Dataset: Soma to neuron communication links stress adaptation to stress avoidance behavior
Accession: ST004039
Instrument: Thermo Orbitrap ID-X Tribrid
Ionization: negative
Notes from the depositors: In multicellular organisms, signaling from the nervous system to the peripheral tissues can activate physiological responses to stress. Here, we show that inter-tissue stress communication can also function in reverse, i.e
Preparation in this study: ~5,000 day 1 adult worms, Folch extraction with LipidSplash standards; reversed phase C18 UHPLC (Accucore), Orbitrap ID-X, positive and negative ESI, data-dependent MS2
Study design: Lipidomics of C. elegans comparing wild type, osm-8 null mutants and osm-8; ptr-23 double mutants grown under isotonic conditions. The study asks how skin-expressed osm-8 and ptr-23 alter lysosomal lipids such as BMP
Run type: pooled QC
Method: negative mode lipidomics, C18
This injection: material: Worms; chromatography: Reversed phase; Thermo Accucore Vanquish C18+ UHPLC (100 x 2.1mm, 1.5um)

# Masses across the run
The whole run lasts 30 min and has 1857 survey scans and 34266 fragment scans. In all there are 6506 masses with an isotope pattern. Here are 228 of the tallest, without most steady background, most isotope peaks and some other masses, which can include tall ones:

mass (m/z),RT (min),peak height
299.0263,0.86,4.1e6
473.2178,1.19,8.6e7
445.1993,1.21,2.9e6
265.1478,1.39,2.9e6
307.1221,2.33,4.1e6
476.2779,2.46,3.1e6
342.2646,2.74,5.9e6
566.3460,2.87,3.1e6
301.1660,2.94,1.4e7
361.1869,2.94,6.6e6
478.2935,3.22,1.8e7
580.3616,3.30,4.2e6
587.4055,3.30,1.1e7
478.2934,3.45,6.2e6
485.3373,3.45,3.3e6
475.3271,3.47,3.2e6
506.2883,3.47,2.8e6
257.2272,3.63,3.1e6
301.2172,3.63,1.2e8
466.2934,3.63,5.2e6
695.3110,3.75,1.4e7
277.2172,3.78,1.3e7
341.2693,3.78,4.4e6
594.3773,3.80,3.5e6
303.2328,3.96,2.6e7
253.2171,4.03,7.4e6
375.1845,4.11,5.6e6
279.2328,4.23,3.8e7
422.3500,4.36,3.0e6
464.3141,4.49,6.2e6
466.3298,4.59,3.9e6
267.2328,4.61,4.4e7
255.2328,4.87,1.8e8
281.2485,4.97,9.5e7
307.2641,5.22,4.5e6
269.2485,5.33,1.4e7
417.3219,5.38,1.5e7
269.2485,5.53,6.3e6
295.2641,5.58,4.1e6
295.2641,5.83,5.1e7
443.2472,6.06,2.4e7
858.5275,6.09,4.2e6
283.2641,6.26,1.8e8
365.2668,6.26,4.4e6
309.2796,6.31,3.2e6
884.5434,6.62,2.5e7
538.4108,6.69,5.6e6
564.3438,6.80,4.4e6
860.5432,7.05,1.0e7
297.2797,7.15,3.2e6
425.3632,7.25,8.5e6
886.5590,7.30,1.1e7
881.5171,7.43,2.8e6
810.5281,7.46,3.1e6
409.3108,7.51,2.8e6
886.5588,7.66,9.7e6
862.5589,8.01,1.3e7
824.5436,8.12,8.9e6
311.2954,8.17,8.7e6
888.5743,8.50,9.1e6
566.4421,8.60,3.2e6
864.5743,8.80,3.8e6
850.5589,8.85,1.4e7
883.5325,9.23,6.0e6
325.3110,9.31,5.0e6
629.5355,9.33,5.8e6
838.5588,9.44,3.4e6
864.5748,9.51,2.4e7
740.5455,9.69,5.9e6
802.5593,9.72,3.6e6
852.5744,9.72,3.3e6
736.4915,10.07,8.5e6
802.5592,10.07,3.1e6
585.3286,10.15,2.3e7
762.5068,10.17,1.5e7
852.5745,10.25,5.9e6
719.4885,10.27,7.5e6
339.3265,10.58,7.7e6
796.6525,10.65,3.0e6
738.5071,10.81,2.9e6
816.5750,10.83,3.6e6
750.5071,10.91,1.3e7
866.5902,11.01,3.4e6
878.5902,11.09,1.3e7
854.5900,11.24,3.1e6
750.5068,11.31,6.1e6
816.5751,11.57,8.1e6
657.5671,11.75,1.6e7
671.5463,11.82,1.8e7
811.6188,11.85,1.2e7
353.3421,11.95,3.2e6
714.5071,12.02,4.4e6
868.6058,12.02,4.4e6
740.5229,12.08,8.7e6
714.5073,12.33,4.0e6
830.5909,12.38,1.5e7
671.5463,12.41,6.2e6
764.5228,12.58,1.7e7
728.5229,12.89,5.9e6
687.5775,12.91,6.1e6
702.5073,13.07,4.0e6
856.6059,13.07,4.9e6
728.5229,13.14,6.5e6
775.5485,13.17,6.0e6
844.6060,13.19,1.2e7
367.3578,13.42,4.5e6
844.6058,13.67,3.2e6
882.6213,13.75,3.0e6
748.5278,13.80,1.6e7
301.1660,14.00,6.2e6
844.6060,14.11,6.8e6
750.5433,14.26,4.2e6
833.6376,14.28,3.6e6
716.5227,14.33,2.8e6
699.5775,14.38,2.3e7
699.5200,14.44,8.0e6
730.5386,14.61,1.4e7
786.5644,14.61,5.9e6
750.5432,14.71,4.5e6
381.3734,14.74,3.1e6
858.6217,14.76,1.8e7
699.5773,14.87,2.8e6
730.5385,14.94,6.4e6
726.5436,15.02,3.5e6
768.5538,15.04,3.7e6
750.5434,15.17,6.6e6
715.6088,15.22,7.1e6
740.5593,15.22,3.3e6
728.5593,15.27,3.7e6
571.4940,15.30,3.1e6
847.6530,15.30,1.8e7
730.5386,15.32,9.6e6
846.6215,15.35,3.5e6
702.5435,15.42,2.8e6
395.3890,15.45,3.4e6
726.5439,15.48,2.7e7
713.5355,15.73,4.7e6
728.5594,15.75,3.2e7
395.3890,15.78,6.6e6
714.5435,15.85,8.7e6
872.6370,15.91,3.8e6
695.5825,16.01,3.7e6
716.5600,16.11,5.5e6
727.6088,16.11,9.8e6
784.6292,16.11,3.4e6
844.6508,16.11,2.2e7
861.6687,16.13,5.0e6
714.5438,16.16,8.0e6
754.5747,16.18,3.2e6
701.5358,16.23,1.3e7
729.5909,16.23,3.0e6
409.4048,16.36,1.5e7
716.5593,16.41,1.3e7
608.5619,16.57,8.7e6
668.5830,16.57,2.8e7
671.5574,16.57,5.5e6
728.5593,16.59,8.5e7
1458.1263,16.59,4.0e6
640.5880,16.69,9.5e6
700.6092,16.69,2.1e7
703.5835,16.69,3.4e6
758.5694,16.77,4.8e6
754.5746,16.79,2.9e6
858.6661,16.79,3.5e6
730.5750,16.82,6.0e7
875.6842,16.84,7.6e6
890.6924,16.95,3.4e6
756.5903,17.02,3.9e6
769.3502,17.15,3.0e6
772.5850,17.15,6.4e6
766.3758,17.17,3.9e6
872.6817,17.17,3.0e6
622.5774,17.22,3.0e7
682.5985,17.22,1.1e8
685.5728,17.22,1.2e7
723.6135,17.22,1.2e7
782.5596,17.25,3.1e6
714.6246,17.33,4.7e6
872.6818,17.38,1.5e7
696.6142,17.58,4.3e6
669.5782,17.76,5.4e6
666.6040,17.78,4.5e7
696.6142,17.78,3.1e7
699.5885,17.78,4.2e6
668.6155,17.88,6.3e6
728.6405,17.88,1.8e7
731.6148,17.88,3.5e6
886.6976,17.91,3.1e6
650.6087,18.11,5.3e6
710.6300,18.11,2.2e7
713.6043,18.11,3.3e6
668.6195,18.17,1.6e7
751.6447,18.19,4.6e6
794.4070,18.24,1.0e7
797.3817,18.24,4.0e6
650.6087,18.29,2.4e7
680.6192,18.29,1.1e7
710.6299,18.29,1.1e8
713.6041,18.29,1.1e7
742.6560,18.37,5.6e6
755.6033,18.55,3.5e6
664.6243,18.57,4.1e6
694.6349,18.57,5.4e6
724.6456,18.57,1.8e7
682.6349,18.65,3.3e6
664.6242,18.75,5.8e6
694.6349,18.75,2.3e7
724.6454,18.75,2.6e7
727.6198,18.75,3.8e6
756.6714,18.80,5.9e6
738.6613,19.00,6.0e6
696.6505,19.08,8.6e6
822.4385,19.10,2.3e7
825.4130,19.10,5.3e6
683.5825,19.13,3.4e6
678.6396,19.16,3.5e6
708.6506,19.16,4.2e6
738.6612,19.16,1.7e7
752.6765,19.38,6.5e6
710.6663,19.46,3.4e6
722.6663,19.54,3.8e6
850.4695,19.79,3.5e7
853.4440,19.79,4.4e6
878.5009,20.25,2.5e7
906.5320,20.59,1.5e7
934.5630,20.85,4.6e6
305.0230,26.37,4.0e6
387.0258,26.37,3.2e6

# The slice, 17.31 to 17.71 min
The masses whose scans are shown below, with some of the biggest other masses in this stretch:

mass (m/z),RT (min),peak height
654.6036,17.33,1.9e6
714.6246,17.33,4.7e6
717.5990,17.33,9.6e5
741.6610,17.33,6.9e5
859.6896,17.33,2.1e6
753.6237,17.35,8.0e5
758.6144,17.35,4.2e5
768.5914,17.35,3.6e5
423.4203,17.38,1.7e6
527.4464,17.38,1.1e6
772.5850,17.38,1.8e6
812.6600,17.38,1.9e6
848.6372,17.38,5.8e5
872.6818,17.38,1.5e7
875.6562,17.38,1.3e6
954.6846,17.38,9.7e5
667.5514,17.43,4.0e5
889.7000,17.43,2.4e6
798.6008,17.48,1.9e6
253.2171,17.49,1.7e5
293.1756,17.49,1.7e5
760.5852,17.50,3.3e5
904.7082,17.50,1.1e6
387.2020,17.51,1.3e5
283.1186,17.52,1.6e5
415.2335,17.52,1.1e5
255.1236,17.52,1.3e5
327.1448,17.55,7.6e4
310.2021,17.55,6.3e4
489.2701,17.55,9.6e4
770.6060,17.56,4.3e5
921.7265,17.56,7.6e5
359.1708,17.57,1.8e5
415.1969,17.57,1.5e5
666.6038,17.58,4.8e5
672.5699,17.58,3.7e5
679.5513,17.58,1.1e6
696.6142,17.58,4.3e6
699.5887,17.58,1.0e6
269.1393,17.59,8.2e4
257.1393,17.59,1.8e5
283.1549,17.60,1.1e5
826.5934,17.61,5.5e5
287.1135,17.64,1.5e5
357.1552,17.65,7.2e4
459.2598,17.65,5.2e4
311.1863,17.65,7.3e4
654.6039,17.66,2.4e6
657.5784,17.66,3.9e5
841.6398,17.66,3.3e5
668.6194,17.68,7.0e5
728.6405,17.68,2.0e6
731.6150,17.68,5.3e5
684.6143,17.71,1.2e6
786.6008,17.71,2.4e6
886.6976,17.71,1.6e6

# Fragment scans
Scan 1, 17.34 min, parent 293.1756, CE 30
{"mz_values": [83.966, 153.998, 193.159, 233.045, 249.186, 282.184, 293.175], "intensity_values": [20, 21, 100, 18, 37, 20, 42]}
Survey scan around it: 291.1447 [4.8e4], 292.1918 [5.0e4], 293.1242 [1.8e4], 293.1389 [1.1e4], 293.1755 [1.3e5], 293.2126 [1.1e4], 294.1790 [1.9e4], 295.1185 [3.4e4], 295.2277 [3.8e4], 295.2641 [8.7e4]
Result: The ion is C17H25O4-. Confidence 0.93.
Annotated peaks: 293.175 C17H25O4- (precursor); 249.186 C16H25O2- (CO2 lost); 193.159 C13H21O- (C4H4O3 lost)

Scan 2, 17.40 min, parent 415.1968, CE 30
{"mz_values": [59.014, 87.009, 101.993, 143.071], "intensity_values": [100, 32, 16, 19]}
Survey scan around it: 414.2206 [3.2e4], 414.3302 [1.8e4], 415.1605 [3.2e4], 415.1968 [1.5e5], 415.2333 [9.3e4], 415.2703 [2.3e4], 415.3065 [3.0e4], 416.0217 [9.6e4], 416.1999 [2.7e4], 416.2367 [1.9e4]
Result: Ion formula probably C20H31O9-. Confidence 0.71. The spectrum may be mixed.
Annotated peaks: 143.071 C7H11O3-; 87.009 C3H3O3-; 59.014 C2H3O2-

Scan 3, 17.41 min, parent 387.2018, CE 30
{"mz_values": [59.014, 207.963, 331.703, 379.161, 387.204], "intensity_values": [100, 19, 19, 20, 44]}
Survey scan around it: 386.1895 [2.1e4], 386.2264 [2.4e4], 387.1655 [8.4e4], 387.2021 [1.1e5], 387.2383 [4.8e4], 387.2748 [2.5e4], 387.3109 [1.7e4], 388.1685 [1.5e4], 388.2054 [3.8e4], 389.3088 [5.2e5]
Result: Ion formula probably C19H31O8-. Confidence 0.62. The spectrum may be mixed.
Annotated peaks: 387.204 C19H31O8- (precursor); 59.014 C2H3O2-

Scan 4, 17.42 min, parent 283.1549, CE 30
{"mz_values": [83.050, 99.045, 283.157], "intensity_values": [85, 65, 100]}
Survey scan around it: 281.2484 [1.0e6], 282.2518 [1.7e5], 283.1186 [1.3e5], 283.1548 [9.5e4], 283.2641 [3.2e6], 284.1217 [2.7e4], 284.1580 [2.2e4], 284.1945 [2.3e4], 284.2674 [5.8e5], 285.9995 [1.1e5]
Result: Ion formula probably C15H23O5-. Confidence 0.62. The spectrum may be mixed.
Annotated peaks: 283.157 C15H23O5- (precursor); 99.045 C5H7O2- (C10H16O3 lost); 83.050 C5H7O-

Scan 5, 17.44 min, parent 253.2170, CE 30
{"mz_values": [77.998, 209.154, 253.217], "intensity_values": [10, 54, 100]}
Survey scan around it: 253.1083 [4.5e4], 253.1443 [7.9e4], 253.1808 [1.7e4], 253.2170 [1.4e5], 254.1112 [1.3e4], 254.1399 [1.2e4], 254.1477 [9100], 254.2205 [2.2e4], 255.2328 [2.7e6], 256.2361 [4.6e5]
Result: The ion is C16H29O2-. This scan alone may not settle the call. Confidence 0.98.
Annotated peaks: 253.217 C16H29O2- (precursor); 209.154 C13H21O2- (C3H8 lost)

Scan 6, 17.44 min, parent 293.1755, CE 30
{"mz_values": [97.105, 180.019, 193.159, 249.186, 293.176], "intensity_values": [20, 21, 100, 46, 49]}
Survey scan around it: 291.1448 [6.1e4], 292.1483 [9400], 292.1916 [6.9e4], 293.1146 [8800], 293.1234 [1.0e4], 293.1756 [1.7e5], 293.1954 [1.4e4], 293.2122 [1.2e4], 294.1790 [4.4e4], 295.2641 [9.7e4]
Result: C17H25O4-; most likely C17H26O4 as [M-H]-. No structure assigned. Confidence 0.81.
Structure candidates for C17H26O4 [M-H]-, most likely first: CC(C(=O)O)C(=O)OC1(C(C)C)C2CC3CC(C2)CC1C3 9%; CC(C(=O)O)C(=O)OC1(C(C)C)CC2CC1C1CCCC21 6%; something else 85%
Annotated peaks: 293.176 C17H25O4- (precursor); 249.186 C16H25O2- (CO2 lost); 193.159 C13H21O- (C4H4O3 lost)

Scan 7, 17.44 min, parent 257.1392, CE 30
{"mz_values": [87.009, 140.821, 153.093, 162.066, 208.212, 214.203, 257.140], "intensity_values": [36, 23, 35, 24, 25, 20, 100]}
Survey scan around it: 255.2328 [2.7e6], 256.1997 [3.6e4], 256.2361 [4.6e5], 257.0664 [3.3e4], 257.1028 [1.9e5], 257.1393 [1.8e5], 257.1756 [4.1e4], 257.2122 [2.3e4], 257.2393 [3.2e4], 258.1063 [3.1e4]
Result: The ion is C13H21O5-. This scan alone may not settle the call. The spectrum may be mixed.

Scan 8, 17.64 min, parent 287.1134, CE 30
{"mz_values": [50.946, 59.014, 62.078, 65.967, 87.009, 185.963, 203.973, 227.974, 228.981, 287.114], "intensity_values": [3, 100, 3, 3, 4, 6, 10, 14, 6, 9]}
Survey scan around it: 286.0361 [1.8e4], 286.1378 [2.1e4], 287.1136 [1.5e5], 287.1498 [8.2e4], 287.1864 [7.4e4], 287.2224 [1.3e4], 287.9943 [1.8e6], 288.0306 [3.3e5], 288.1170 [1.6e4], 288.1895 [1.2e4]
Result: Ion formula probably C13H19O7-. Another ion of the same compound would help confirm this. Confidence 0.58. The spectrum may be mixed.
Annotated peaks: 287.114 C13H19O7- (precursor); 87.009 C3H3O3-; 59.014 C2H3O2-

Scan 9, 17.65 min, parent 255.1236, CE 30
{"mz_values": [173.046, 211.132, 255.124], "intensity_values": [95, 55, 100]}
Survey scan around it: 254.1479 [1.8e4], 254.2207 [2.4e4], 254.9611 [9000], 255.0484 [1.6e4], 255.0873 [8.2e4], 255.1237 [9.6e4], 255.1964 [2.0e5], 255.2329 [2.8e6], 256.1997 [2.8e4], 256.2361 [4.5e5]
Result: Ion formula probably C13H19O5-. Confidence 0.89. The spectrum may be mixed.
Annotated peaks: 255.124 C13H19O5- (precursor); 173.046 C7H9O5- (C6H10 lost)

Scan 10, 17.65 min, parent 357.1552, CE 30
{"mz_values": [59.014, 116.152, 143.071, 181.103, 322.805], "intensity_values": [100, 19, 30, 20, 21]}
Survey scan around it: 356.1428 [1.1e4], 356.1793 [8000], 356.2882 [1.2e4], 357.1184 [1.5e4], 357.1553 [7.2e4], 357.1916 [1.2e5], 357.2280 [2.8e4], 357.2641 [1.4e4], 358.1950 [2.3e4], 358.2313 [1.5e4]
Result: The ion is C17H25O8-. This scan alone may not settle the call. Confidence 0.95. The spectrum may be mixed.
Annotated peaks: 181.103 C14H13-; 143.071 C7H11O3-; 59.014 C2H3O2-

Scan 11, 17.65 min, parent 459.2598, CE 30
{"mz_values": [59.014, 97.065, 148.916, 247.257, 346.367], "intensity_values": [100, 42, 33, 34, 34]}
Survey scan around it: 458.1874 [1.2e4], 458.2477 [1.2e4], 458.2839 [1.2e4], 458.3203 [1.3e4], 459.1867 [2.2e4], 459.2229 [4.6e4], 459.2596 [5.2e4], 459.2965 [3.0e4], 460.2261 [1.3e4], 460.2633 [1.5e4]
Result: Ion formula probably C23H39O9-. This scan alone may not settle the call. Confidence 0.73. The spectrum may be mixed.
Annotated peaks: 97.065 C6H9O-; 59.014 C2H3O2-

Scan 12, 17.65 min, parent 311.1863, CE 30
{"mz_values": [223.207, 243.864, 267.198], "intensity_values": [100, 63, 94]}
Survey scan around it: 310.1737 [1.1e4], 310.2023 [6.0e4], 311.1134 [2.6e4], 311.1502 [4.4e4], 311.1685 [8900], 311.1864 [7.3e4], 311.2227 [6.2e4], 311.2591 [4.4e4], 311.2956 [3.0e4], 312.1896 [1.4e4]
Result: Ion formula probably C17H27O5-. The spectrum may be mixed.

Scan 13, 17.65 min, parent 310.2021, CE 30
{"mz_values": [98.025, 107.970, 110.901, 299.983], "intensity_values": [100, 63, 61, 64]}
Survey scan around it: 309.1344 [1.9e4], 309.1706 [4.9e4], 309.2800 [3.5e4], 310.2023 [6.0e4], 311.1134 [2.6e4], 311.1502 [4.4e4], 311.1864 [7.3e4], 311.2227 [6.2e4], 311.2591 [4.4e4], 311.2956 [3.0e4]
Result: Ion formula probably C17H28NO4-. Some main peaks are unassigned, so the spectrum may be mixed.

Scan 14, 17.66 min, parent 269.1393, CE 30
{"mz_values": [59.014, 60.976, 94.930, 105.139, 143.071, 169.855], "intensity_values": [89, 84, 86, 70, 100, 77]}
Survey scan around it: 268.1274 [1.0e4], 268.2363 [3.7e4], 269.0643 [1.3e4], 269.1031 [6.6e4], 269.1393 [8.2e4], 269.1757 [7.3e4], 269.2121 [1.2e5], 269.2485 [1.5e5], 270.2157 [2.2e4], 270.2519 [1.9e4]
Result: Ion formula probably C14H21O5-. This scan alone may not settle the call. The spectrum may be mixed.

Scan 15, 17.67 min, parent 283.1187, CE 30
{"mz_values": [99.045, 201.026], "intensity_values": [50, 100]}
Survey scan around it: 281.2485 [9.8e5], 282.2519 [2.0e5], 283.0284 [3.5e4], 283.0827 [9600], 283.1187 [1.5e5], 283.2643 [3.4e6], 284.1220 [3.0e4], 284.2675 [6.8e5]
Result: Ion formula probably C14H19O6-. This scan alone may not settle the call. The spectrum may be mixed.

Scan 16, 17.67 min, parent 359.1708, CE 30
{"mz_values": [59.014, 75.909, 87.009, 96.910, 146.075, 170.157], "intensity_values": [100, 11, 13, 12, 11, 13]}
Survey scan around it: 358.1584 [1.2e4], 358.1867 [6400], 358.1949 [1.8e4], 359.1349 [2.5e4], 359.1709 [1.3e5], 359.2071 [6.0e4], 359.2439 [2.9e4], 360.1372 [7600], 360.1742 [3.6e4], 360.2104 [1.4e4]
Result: Ion formula probably C17H27O8-. Confidence 0.59.
Annotated peaks: 87.009 C3H3O3-; 59.014 C2H3O2-

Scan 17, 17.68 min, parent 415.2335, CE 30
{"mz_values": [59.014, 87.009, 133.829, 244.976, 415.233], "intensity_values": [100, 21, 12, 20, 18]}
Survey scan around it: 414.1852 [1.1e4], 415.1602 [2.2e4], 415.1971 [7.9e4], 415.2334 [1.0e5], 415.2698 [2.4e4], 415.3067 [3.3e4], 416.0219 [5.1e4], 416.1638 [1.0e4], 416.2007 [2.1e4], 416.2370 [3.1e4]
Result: Ion formula probably C21H35O8-. Confidence 0.64. The spectrum may be mixed.
Annotated peaks: 415.233 C21H35O8- (precursor); 87.009 C3H3O3-; 59.014 C2H3O2-

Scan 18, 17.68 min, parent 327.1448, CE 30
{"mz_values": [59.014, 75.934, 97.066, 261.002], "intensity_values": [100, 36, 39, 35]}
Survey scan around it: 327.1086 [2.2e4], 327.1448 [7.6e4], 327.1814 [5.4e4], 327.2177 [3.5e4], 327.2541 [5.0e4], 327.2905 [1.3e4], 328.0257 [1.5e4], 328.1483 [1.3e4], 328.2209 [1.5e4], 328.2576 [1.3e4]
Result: Ion formula probably C16H23O7-. Confidence 0.86. The spectrum may be mixed.
Annotated peaks: 97.066 C6H9O-; 59.014 C2H3O2-

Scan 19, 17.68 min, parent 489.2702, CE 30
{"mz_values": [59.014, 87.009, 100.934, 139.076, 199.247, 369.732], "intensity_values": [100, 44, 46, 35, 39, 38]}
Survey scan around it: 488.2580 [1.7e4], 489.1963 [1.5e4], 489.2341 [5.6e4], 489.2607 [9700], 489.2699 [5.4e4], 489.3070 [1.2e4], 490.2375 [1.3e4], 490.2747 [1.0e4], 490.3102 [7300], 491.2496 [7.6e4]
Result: Ion formula probably C24H41O10-. This scan alone may not settle the call. Confidence 0.89. The spectrum may be mixed.
Annotated peaks: 139.076 C8H11O2-; 87.009 C3H3O3-; 59.014 C2H3O2-

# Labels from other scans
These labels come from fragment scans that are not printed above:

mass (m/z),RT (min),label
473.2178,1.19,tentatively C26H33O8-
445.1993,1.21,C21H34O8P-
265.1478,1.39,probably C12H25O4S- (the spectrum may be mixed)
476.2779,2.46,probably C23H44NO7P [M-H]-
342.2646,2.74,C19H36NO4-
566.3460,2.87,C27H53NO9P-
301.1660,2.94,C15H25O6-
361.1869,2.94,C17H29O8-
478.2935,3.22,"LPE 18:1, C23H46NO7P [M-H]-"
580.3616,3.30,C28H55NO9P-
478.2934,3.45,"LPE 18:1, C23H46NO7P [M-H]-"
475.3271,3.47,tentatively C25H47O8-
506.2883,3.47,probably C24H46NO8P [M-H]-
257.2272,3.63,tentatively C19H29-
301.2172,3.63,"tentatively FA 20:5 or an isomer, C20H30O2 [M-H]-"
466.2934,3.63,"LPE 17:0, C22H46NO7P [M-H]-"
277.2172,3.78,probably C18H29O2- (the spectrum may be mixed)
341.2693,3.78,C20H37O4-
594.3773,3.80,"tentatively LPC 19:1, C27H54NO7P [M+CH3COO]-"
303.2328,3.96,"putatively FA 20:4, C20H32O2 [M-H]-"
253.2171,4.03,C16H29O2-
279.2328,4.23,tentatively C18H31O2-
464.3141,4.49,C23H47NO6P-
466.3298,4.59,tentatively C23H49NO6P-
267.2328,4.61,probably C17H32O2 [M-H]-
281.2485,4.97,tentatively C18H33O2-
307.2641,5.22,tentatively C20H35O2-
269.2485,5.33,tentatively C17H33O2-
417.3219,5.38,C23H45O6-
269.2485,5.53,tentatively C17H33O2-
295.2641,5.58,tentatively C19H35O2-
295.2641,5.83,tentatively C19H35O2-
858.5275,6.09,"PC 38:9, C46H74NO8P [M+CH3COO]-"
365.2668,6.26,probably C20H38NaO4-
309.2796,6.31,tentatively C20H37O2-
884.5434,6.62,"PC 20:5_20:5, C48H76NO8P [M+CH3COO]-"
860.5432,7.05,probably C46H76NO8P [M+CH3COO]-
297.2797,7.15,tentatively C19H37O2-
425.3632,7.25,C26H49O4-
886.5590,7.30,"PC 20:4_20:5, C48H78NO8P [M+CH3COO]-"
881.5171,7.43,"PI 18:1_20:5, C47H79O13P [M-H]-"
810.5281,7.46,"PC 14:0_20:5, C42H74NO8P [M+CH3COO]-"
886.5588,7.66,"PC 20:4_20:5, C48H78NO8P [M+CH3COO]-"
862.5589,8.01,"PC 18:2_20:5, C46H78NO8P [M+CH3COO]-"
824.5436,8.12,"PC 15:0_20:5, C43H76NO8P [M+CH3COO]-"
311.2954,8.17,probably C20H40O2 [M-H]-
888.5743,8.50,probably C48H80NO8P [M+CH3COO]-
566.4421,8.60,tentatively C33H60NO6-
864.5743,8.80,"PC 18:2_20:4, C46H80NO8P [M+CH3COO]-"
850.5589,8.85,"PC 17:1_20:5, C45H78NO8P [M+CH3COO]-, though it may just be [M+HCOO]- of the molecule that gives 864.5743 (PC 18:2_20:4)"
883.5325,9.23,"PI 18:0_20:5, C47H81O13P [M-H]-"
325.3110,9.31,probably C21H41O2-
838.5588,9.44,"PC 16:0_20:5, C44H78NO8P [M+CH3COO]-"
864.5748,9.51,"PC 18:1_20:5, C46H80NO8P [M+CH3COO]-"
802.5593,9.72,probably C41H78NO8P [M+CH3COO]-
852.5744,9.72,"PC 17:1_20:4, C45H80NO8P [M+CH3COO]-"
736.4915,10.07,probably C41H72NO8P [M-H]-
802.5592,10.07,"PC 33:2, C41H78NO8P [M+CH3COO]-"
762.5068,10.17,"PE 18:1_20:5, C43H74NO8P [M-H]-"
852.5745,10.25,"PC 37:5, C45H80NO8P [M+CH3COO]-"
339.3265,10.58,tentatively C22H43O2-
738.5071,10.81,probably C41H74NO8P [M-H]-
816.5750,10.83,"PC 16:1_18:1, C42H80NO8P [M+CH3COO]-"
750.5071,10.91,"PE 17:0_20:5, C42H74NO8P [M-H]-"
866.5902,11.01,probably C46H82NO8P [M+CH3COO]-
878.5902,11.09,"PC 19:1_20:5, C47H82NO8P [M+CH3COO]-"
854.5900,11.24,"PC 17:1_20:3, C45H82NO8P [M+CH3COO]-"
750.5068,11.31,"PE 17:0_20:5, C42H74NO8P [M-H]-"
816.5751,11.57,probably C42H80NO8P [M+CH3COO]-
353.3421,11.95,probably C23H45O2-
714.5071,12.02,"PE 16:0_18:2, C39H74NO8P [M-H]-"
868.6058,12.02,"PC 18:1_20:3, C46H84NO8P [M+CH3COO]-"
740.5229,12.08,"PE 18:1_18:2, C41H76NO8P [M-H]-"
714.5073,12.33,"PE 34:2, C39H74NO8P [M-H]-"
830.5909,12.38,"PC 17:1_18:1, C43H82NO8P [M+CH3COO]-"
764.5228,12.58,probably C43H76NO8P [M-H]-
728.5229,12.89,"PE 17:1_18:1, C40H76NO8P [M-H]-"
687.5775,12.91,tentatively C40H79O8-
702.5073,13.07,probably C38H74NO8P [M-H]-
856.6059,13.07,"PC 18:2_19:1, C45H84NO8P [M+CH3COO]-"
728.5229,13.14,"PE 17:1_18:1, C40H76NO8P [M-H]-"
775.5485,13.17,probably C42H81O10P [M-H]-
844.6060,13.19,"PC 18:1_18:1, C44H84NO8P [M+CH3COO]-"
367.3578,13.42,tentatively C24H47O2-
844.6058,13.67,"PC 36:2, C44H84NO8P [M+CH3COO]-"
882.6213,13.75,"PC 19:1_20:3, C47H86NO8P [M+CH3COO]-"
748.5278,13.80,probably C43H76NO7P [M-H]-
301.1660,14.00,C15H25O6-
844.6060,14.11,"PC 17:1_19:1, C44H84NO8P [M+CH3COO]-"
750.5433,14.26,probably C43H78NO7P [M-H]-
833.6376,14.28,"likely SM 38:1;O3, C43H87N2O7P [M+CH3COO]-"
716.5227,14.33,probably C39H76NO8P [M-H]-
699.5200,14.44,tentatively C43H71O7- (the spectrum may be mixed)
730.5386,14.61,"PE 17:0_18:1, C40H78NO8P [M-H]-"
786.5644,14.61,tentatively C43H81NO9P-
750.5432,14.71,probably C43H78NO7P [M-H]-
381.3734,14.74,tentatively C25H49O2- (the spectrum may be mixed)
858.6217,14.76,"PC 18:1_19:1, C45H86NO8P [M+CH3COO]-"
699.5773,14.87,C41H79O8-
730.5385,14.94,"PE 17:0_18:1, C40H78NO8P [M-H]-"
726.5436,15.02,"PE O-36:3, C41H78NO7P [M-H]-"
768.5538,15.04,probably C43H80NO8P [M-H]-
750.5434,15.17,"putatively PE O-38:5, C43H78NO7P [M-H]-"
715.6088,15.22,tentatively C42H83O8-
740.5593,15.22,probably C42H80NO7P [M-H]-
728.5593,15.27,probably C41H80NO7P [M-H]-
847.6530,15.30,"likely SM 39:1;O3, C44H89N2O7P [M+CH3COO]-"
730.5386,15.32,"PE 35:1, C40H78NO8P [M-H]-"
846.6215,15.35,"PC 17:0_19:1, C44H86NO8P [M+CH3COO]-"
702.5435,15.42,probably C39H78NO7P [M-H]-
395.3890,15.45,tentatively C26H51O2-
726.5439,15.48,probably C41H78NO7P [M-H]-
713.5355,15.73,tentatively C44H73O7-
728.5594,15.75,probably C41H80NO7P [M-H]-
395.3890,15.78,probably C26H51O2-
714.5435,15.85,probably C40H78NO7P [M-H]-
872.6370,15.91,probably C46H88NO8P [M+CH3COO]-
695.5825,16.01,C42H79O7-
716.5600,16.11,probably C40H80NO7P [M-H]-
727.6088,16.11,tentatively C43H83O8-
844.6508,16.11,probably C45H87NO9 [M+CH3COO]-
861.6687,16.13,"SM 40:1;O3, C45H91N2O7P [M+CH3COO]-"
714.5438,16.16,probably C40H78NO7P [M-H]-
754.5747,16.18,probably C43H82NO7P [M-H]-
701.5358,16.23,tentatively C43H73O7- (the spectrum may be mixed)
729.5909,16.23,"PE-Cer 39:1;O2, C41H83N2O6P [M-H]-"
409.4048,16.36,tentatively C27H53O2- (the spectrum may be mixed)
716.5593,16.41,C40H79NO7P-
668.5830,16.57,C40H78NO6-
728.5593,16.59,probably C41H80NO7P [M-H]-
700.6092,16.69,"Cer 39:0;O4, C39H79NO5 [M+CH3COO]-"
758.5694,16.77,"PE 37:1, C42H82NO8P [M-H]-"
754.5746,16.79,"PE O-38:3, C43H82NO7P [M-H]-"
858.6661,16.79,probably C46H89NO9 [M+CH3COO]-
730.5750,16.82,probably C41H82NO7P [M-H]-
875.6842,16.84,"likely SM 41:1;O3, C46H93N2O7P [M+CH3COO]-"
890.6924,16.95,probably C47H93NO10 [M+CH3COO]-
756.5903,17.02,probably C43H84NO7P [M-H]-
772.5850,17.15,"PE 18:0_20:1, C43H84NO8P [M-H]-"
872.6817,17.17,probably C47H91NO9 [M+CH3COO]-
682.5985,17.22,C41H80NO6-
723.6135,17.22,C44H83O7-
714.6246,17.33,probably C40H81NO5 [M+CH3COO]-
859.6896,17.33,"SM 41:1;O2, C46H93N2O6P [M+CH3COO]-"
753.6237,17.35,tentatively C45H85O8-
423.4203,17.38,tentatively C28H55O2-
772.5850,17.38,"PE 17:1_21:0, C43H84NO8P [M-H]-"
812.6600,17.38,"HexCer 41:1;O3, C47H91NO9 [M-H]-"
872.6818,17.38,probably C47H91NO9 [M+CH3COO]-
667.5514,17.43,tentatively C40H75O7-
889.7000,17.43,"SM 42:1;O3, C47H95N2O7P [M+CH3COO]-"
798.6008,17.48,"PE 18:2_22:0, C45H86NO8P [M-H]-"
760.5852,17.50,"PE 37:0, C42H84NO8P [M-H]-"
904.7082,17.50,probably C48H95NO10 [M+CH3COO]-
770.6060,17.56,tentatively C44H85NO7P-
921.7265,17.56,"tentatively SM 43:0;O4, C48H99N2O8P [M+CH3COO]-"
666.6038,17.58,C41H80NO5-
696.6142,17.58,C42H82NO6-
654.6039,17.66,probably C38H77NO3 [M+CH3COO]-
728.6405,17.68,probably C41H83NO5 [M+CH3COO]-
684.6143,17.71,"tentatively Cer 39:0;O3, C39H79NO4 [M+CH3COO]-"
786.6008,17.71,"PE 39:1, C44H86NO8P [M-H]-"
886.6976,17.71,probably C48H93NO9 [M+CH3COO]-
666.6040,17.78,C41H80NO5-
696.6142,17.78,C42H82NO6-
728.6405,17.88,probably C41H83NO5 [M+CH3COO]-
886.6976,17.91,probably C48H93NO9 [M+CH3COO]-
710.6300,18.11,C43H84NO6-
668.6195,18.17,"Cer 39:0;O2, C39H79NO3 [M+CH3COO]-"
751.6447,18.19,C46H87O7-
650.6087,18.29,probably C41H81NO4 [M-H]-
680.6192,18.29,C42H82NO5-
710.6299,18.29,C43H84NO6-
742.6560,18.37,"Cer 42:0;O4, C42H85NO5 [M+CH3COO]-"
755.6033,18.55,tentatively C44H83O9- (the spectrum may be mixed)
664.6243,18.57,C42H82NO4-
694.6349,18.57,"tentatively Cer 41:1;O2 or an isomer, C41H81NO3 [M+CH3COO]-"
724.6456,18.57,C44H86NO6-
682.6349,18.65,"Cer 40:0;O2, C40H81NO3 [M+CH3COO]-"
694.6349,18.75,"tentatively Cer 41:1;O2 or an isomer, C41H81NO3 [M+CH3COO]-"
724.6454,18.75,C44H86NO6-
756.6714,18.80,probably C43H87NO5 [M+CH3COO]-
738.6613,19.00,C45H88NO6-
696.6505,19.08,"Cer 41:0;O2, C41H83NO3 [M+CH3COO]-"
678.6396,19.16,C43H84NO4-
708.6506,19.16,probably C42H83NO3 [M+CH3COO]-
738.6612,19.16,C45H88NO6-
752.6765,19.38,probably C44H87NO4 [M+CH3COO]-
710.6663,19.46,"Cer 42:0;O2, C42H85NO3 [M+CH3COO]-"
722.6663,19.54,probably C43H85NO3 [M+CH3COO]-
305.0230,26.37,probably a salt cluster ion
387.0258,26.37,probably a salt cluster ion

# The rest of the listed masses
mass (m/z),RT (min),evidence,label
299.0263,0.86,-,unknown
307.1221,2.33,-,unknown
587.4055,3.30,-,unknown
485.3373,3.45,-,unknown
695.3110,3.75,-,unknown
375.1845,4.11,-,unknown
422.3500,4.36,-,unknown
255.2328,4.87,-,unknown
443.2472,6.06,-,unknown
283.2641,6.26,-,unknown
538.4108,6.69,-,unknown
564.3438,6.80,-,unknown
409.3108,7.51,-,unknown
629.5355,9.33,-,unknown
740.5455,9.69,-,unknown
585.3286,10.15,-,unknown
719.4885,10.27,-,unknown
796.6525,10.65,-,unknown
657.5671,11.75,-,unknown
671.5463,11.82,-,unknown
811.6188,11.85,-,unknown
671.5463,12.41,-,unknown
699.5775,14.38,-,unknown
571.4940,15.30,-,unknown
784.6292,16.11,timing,probably [M-H]- of the molecule that gives 844.6508 (C45H87NO9)
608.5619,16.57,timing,probably [M-H]- of the molecule that gives 668.5830 (C38H75NO4)
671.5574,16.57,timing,probably [M+NO3]- of the molecule that gives 668.5830 (C38H75NO4)
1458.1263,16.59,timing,probably [2M-H]- of the molecule that gives 728.5593 (C41H80NO7P)
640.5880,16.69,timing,probably [M-H]- of the molecule that gives 700.6092 (Cer 39:0;O4)
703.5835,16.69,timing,probably [M+NO3]- of the molecule that gives 700.6092 (Cer 39:0;O4)
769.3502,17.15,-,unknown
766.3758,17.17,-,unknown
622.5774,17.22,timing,probably [M-H]- of the molecule that gives 682.5985 (C39H77NO4)
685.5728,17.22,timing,probably [M+NO3]- of the molecule that gives 682.5985 (C39H77NO4)
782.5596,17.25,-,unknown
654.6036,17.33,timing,probably [M-H]- of the molecule that gives 714.6246 (C40H81NO5)
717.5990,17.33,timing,probably [M+NO3]- of the molecule that gives 714.6246 (C40H81NO5)
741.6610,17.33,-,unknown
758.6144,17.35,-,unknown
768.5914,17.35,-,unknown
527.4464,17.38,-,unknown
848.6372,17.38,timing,probably [M+Cl]- of the molecule that gives 812.6600 (HexCer 41:1;O3)
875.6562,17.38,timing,probably [M+NO3]- of the molecule that gives 812.6600 (HexCer 41:1;O3)
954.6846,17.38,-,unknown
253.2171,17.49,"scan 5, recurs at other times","probably C16H29O2- (perhaps background, or a peak's tail)"
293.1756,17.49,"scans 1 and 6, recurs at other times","probably C17H26O4 [M-H]- (perhaps background, or a peak's tail)"
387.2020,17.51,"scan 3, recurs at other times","tentatively C19H31O8- (the spectrum may be mixed) (perhaps background, or a peak's tail)"
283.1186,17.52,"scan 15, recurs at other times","tentatively C14H19O6- (the spectrum may be mixed) (perhaps background, or a peak's tail)"
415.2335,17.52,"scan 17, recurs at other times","tentatively C21H35O8- (the spectrum may be mixed) (perhaps background, or a peak's tail)"
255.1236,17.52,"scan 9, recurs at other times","tentatively C13H19O5- (the spectrum may be mixed) (perhaps background, or a peak's tail)"
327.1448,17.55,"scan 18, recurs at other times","tentatively C16H23O7- (the spectrum may be mixed) (perhaps background, or a peak's tail)"
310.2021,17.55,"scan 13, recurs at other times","tentatively C17H28NO4- (the spectrum may be mixed) (perhaps background, or a peak's tail)"
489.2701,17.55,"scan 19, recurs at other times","tentatively C24H41O10- (the spectrum may be mixed) (perhaps background, or a peak's tail)"
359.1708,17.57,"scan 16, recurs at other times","tentatively C17H27O8- (perhaps background, or a peak's tail)"
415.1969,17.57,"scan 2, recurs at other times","tentatively C20H31O9- (the spectrum may be mixed) (perhaps background, or a peak's tail)"
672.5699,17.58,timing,probably [M+Cl]- of the molecule that gives 696.6142 (C40H79NO4)
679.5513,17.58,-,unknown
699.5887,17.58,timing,probably [M+NO3]- of the molecule that gives 696.6142 (C40H79NO4)
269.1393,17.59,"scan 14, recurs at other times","tentatively C14H21O5- (the spectrum may be mixed) (perhaps background, or a peak's tail)"
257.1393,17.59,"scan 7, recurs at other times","probably C13H21O5- (the spectrum may be mixed) (perhaps background, or a peak's tail)"
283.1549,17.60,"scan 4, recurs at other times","tentatively C15H23O5- (the spectrum may be mixed) (perhaps background, or a peak's tail)"
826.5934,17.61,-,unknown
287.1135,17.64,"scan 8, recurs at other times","tentatively C13H19O7- (the spectrum may be mixed) (perhaps background, or a peak's tail)"
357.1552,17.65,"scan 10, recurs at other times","probably C17H25O8- (the spectrum may be mixed) (perhaps background, or a peak's tail)"
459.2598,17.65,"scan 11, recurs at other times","tentatively C23H39O9- (the spectrum may be mixed) (perhaps background, or a peak's tail)"
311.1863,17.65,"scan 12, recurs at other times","tentatively C17H27O5- (the spectrum may be mixed) (perhaps background, or a peak's tail)"
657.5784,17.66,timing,probably [M+NO3]- of the molecule that gives 654.6039 (C38H77NO3)
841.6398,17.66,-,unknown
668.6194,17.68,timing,probably [M-H]- of the molecule that gives 728.6405 (C41H83NO5)
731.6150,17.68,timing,probably [M+NO3]- of the molecule that gives 728.6405 (C41H83NO5)
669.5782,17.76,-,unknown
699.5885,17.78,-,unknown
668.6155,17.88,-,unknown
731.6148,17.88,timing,probably [M+NO3]- of the molecule that gives 728.6405 (C41H83NO5)
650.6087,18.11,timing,probably [M-H]- of the molecule that gives 710.6300 (C41H81NO4)
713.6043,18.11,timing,probably [M+NO3]- of the molecule that gives 710.6300 (C41H81NO4)
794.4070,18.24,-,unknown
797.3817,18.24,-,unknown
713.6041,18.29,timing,probably [M+NO3]- of the molecule that gives 650.6087 (C41H81NO4)
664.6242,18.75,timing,probably [M-H]- of the molecule that gives 724.6454 (C42H83NO4)
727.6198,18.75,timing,probably [M+NO3]- of the molecule that gives 724.6454 (C42H83NO4)
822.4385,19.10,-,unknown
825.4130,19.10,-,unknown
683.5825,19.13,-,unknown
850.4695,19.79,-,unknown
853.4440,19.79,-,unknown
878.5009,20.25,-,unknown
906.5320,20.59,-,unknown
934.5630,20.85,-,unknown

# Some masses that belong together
- At 16.11 min, 2 masses probably come from one molecule, C45H87NO9: 844.6508 [M+CH3COO]- and 784.6292 [M-H]-.
- At 16.57 min, 3 masses probably come from one molecule, C38H75NO4: 668.5830 [M+CH3COO]-, 608.5619 [M-H]- and 671.5574 [M+NO3]-.
- At 16.59 min, 2 masses probably come from one molecule, C41H80NO7P: 728.5593 [M-H]- and 1458.1263 [2M-H]-.
- At 16.69 min, 3 masses probably come from one molecule, Cer 39:0;O4 (C39H79NO5): 700.6092 [M+CH3COO]-, 640.5880 [M-H]- and 703.5835 [M+NO3]-.
- At 17.22 min, 3 masses probably come from one molecule, C39H77NO4: 682.5985 [M+CH3COO]-, 622.5774 [M-H]- and 685.5728 [M+NO3]-.
- At 17.33 min, 3 masses probably come from one molecule, C40H81NO5: 714.6246 [M+CH3COO]-, 654.6036 [M-H]- and 717.5990 [M+NO3]-.
- At 17.38 min, 3 masses probably come from one molecule, HexCer 41:1;O3 (C47H91NO9): 812.6600 [M-H]-, 848.6372 [M+Cl]- and 875.6562 [M+NO3]-.
- At 17.58 min, 3 masses probably come from one molecule, C40H79NO4: 696.6142 [M+CH3COO]-, 672.5699 [M+Cl]- and 699.5887 [M+NO3]-.
- At 17.66 min, 2 masses probably come from one molecule, C38H77NO3: 654.6039 [M+CH3COO]- and 657.5784 [M+NO3]-.
- At 17.68 min, 3 masses probably come from one molecule, C41H83NO5: 728.6405 [M+CH3COO]-, 668.6194 [M-H]- and 731.6150 [M+NO3]-.
- At 17.88 min, 2 masses probably come from one molecule, C41H83NO5: 728.6405 [M+CH3COO]- and 731.6148 [M+NO3]-.
- At 18.11 min, 3 masses probably come from one molecule, C41H81NO4: 710.6300 [M+CH3COO]-, 650.6087 [M-H]- and 713.6043 [M+NO3]-.
- At 18.29 min, 2 masses probably come from one molecule, C41H81NO4: 650.6087 [M-H]- and 713.6041 [M+NO3]-.
- At 18.75 min, 3 masses probably come from one molecule, C42H83NO4: 724.6454 [M+CH3COO]-, 664.6242 [M-H]- and 727.6198 [M+NO3]-.